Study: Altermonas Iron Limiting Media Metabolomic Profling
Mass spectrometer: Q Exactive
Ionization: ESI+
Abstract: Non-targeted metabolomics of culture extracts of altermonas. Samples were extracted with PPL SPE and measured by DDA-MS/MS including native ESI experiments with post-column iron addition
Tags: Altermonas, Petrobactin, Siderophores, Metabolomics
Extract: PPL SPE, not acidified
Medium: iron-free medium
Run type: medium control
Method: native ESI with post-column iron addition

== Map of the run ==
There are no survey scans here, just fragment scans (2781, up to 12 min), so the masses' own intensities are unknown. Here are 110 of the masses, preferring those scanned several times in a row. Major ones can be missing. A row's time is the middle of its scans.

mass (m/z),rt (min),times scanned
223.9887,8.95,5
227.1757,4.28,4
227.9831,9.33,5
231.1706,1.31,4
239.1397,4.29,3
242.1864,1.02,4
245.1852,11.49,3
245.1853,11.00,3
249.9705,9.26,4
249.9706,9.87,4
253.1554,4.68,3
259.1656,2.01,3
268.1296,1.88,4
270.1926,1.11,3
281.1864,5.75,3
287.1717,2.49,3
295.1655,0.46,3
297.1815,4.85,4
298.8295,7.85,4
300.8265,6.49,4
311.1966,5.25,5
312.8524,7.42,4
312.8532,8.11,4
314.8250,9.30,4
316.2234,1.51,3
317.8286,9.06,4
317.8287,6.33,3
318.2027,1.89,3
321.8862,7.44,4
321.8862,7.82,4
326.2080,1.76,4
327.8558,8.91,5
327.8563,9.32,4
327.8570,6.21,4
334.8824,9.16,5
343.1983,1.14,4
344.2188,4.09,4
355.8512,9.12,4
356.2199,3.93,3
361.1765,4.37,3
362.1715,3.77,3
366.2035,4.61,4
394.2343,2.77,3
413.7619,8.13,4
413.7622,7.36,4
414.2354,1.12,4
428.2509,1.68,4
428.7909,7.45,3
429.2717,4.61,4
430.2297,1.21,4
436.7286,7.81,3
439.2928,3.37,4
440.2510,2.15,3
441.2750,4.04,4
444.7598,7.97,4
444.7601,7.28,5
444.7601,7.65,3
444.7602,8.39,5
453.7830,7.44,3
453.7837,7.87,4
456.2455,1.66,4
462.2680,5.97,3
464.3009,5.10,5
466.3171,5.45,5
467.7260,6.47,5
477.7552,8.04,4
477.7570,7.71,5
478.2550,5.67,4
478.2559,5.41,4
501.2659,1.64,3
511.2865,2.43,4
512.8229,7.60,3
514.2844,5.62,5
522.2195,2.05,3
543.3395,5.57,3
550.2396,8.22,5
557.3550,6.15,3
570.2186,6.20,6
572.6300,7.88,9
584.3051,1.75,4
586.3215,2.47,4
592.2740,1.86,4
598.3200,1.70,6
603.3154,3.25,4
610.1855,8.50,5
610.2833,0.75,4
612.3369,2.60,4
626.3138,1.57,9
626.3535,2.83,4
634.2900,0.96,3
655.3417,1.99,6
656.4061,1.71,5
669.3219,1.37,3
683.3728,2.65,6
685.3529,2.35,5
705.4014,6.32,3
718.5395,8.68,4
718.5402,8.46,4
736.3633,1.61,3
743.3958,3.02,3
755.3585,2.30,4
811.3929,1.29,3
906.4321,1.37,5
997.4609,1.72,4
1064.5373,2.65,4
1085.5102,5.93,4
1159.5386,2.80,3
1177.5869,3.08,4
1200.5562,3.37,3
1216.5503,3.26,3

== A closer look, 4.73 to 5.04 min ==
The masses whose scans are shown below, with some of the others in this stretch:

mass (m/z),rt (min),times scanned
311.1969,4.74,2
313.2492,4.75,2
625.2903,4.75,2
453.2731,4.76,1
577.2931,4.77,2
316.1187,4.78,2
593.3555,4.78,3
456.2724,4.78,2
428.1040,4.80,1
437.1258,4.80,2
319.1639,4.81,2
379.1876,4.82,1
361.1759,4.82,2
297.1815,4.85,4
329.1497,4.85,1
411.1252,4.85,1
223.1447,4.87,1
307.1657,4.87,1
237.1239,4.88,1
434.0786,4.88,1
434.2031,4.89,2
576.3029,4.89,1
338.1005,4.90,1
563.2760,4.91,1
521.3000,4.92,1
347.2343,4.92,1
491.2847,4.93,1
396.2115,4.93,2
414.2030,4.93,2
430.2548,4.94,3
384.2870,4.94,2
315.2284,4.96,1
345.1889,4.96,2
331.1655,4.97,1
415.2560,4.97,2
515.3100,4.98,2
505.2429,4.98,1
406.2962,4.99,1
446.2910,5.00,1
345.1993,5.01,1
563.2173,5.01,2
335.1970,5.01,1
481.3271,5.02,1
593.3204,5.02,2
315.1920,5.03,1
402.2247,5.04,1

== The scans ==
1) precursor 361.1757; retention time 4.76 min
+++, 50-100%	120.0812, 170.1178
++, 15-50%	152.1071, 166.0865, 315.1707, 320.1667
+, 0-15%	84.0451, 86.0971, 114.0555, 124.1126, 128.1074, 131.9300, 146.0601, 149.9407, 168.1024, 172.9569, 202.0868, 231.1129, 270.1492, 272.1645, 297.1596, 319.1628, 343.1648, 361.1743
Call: Ion C19H25N2O5+, likely [M+H]+ of C19H24N2O5; structure open.
Assigned peaks:
- 84.0451: C4H6NO+
- 86.0971: C5H12N+
- 114.0555: C5H8NO2+
- 120.0812: C8H10N+
- 124.1126: C8H14N+
- 128.1074: C7H14NO+
- 146.0601: C9H8NO+
- 152.1071: C9H14NO+
- 166.0865: C9H12NO2+
- 168.1024: C9H14NO2+
- 170.1178: C9H16NO2+
- 202.0868: C12H12NO2+
- 231.1129: C13H15N2O2+
- 270.1492: C17H20NO2+
- 297.1596: C18H21N2O2+
- 315.1707: C18H23N2O3+
- 343.1648: C19H23N2O4+
- 361.1743: C19H25N2O5+ (precursor)

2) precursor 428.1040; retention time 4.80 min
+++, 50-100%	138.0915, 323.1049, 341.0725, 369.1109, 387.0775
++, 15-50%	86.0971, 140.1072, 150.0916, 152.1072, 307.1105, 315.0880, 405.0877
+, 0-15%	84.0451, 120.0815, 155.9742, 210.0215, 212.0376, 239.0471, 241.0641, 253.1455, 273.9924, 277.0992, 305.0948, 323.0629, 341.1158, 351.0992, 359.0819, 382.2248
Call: Low-mass fragments fit 152.1072 C9H14NO+, 150.0916 C9H12NO+, 140.1072 C8H14NO+, 138.0915 C8H12NO+, 120.0815 C8H10N+, 86.0971 C5H12N+, 84.0451 C4H6NO+. No confident formula. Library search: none.

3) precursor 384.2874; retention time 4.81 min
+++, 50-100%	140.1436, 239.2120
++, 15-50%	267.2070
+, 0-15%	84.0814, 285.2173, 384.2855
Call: Low-mass fragments fit 140.1436 C9H18N+. Ranked ion formulas (unconfirmed): C20H38N3O4+ 0.15. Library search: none.

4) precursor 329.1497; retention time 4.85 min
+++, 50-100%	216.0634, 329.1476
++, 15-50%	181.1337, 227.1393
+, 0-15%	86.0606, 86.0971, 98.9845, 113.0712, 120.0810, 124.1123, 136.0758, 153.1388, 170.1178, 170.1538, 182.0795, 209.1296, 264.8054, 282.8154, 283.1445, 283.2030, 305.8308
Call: Ion C16H22N2NaO4+, likely [M+Na]+ of C16H22N2O4; structure open.
Assigned peaks:
- 86.0606: C4H8NO+
- 86.0971: C5H12N+
- 113.0712: C5H9N2O+
- 120.0810: C8H10N+
- 153.1388: C9H17N2+
- 170.1178: C9H16NO2+
- 170.1538: C10H20NO+
- 181.1337: C10H17N2O+
- 182.0795: C7H13NNaO3+
- 216.0634: C10H11NNaO3+
- 227.1393: C11H19N2O3+
- 329.1476: C16H22N2NaO4+ (precursor)

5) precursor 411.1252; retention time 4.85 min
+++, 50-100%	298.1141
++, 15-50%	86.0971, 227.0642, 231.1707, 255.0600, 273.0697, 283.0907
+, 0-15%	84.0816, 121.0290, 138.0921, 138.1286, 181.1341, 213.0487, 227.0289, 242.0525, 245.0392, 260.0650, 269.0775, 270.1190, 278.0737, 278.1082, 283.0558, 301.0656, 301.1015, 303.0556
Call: Low-mass fragments fit 86.0971 C5H12N+, 84.0816 C5H10N+. Ranked ion formulas (unconfirmed): C14H23N2O12+ 0.48. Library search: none.

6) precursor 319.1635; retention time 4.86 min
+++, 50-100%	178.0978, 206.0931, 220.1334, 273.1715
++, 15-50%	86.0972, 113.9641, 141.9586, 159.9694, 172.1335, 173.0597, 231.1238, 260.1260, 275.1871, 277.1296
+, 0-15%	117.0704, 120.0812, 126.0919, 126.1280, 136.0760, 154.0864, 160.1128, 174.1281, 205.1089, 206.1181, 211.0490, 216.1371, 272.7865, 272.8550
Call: The ion is C15H24N2NaO4+. This ion alone may not settle the call.
Assigned peaks:
- 86.0972: C5H12N+
- 117.0704: C9H9+
- 120.0812: C8H10N+
- 126.0919: C7H12NO+
- 126.1280: C8H16N+
- 136.0760: C8H10NO+
- 154.0864: C8H12NO2+
- 160.1128: C11H14N+
- 172.1335: C9H18NO2+
- 173.0597: C11H9O2+
- 174.1281: C12H16N+
- 206.0931: C12H14O3+•
- 206.1181: C12H16NO2+
- 216.1371: C12H19NNaO+
- 220.1334: C13H18NO2+
- 231.1238: C12H18NNaO2+•
- 260.1260: C13H19NNaO3+
- 277.1296: C13H20NNaO4+•

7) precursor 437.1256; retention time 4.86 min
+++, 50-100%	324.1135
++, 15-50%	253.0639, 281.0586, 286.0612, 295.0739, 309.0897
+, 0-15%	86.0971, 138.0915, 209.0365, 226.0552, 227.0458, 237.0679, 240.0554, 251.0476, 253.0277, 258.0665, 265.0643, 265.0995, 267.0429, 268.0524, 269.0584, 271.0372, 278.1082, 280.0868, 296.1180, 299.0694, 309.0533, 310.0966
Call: Low-mass fragments fit 86.0971 C5H12N+. Ranked ion formulas (unconfirmed): C25H17N4O4+ 0.13. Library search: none.

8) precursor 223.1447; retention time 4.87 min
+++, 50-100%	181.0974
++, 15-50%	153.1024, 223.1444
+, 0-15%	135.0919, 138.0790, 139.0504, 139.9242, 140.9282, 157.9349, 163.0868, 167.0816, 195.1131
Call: The ion is C12H19N2O2+.
Assigned peaks:
- 135.0919: C8H11N2+
- 139.0504: C6H7N2O2+
- 153.1024: C8H13N2O+
- 163.0868: C9H11N2O+
- 167.0816: C8H11N2O2+
- 181.0974: C9H13N2O2+
- 223.1444: C12H19N2O2+ (precursor)

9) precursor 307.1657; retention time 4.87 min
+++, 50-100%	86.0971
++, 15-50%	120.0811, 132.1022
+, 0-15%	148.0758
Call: Ion C16H23N2O4+, likely [M+H]+ of C16H22N2O4; structure open.
Candidates for C16H22N2O4 [M+H]+, with the chance of each:
- 13% CC(C)CC(NC(=O)C(Cc1ccccc1)NC=O)C(=O)O (in silico)
- 87% something else
Assigned peaks:
- 86.0971: C5H12N+
- 120.0811: C8H10N+
- 132.1022: C6H14NO2+
- 148.0758: C9H10NO+

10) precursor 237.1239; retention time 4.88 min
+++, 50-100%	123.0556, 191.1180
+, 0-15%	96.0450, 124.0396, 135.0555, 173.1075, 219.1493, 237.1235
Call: The ion is C12H17N2O3+.
Assigned peaks:
- 96.0450: C5H6NO+
- 123.0556: C6H7N2O+
- 124.0396: C6H6NO2+
- 173.1075: C11H13N2+
- 191.1180: C11H15N2O+
- 237.1235: C12H17N2O3+ (precursor)

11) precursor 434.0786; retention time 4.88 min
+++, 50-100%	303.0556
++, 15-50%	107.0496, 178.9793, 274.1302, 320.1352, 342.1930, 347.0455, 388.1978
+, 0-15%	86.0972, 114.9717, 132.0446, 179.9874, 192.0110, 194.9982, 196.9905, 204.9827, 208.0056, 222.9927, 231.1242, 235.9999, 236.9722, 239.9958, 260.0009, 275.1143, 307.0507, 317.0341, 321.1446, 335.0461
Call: Low-mass fragments fit 107.0496 C7H7O+, 86.0972 C5H12N+. No confident formula. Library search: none.

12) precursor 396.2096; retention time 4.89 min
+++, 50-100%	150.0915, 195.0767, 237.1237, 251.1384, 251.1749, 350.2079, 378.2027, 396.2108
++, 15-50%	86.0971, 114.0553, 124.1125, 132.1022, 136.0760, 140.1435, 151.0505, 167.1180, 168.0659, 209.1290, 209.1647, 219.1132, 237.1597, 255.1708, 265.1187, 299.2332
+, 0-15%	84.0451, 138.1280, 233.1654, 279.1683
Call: Low-mass fragments fit 168.0659 C8H10NO3+, 150.0915 C9H12NO+, 140.1435 C9H18N+, 138.1280 C9H16N+, 136.0760 C8H10NO+, 132.1022 C6H14NO2+, 124.1125 C8H14N+, 114.0553 C5H8NO2+, 86.0971 C5H12N+, 84.0451 C4H6NO+. No confident formula. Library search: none.

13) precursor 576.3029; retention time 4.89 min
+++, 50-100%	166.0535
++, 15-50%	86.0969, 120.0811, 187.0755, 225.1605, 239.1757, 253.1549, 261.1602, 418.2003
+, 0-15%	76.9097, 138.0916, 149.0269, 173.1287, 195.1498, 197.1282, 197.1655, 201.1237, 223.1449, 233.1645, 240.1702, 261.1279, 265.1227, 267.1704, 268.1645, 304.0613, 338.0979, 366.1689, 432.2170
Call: Low-mass fragments fit 173.1287 C8H17N2O2+, 138.0916 C8H12NO+, 120.0811 C8H10N+, 86.0969 C5H12N+. No confident formula. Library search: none.

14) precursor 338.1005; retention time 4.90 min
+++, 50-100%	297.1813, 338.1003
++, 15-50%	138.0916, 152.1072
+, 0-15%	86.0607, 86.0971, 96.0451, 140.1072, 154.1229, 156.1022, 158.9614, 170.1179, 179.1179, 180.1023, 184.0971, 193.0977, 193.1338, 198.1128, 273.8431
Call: The ion is C17H17NNaO5+. This ion alone may not settle the call.

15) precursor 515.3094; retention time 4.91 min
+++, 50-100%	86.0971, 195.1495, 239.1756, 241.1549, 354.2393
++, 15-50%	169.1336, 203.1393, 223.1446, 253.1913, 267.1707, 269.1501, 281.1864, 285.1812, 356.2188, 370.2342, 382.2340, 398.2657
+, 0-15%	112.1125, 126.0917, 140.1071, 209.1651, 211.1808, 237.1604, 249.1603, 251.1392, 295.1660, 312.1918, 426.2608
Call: Low-mass fragments fit 140.1071 C8H14NO+, 126.0917 C7H12NO+, 112.1125 C7H14N+, 86.0971 C5H12N+. No confident formula. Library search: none.

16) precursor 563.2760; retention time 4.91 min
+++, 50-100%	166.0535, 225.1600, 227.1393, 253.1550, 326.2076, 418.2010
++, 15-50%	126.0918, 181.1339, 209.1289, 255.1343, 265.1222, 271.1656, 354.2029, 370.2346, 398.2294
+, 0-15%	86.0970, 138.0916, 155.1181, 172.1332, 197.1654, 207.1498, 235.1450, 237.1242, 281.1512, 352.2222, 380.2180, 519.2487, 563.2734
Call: Low-mass fragments fit 155.1181 C8H15N2O+, 138.0916 C8H12NO+, 126.0918 C7H12NO+, 86.0970 C5H12N+. Ranked ion formulas (unconfirmed): C32H39N2O7+ 0.24. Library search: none.

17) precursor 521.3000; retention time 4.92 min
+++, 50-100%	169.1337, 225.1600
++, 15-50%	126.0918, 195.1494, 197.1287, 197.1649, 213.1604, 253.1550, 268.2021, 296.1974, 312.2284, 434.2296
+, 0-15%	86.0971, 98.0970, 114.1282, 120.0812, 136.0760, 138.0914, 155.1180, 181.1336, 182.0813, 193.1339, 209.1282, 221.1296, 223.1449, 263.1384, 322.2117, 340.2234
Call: Low-mass fragments fit 169.1337 C9H17N2O+, 155.1180 C8H15N2O+, 138.0914 C8H12NO+, 136.0760 C8H10NO+, 126.0918 C7H12NO+, 120.0812 C8H10N+, 114.1282 C7H16N+, 98.0970 C6H12N+, 86.0971 C5H12N+. No confident formula. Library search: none.

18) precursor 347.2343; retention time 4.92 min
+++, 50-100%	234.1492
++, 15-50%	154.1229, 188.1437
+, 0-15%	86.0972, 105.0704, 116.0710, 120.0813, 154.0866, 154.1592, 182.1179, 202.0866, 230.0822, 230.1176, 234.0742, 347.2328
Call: Ion C20H31N2O3+, likely [M+H]+ of C20H30N2O3; structure open.
Assigned peaks:
- 86.0972: C5H12N+
- 105.0704: C8H9+
- 120.0813: C8H10N+
- 154.0866: C8H12NO2+
- 154.1229: C9H16NO+
- 154.1592: C10H20N+
- 182.1179: C10H16NO2+
- 188.1437: C13H18N+
- 202.0866: C12H12NO2+
- 230.1176: C14H16NO2+
- 234.1492: C14H20NO2+
- 347.2328: C20H31N2O3+ (precursor)

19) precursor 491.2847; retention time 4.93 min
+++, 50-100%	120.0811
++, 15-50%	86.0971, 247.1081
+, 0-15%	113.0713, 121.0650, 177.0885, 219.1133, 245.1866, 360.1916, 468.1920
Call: Low-mass fragments fit 120.0811 C8H10N+, 86.0971 C5H12N+. No confident formula. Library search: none.

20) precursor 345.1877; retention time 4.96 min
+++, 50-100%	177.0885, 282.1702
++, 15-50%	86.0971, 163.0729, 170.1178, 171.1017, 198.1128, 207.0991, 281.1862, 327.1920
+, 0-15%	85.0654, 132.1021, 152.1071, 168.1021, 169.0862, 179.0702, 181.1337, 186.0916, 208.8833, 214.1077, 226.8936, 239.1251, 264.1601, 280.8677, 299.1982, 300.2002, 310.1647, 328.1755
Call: Low-mass fragments fit 132.1021 C6H14NO2+, 86.0971 C5H12N+, 85.0654 C5H9O+. No confident formula. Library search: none.

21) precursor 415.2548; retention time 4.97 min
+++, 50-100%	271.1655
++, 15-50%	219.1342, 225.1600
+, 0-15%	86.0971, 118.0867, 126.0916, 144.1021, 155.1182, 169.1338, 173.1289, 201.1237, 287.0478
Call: Low-mass fragments fit 155.1182 C8H15N2O+, 144.1021 C7H14NO2+, 118.0867 C5H12NO2+. Ranked ion formulas (unconfirmed): C19H35N4O6+ 0.45. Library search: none.

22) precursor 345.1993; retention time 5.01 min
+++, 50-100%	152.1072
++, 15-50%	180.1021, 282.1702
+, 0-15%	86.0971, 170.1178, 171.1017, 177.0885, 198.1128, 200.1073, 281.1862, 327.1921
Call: Low-mass fragments fit 152.1072 C9H14NO+, 86.0971 C5H12N+. No confident formula. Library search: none.

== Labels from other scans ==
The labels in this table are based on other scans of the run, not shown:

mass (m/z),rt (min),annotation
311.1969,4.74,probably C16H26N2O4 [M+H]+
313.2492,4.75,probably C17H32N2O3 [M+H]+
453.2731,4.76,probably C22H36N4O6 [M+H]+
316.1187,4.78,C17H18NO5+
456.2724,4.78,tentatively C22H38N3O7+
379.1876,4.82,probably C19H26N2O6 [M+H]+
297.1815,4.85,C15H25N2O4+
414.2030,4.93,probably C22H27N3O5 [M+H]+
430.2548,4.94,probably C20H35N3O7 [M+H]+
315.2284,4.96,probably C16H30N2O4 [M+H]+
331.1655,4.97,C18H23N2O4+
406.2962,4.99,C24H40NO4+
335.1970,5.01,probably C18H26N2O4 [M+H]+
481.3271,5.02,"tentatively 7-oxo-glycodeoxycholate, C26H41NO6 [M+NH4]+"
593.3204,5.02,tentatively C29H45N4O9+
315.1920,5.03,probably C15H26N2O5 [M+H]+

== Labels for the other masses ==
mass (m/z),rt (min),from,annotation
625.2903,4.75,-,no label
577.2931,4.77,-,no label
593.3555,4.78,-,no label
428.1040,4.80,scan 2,no label
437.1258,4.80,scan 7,no label
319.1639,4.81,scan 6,probably C15H24N2NaO4+
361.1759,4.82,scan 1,probably C19H24N2O5 [M+H]+
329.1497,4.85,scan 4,probably C16H22N2O4 [M+Na]+
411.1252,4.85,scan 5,no label
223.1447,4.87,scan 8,C12H19N2O2+
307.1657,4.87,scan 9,probably C16H22N2O4 [M+H]+
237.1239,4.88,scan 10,C12H17N2O3+
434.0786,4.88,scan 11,no label
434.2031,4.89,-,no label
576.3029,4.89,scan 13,no label
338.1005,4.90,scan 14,probably C17H17NNaO5+
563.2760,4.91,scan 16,no label
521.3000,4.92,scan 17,no label
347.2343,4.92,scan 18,probably C20H30N2O3 [M+H]+
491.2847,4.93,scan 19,no label
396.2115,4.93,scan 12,no label
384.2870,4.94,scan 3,no label
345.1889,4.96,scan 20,no label
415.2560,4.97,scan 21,no label
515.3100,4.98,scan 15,no label
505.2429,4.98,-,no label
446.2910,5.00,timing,probably [M+H-H2O]+ of the molecule that gives 481.3271 (tentatively 7-oxo-glycodeoxycholate)
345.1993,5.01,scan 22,no label
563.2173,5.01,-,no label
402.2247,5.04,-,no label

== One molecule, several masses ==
- At 5.02 min, 2 masses probably come from one molecule, tentatively 7-oxo-glycodeoxycholate (C26H41NO6): 481.3271 [M+NH4]+ and 446.2910 [M+H-H2O]+.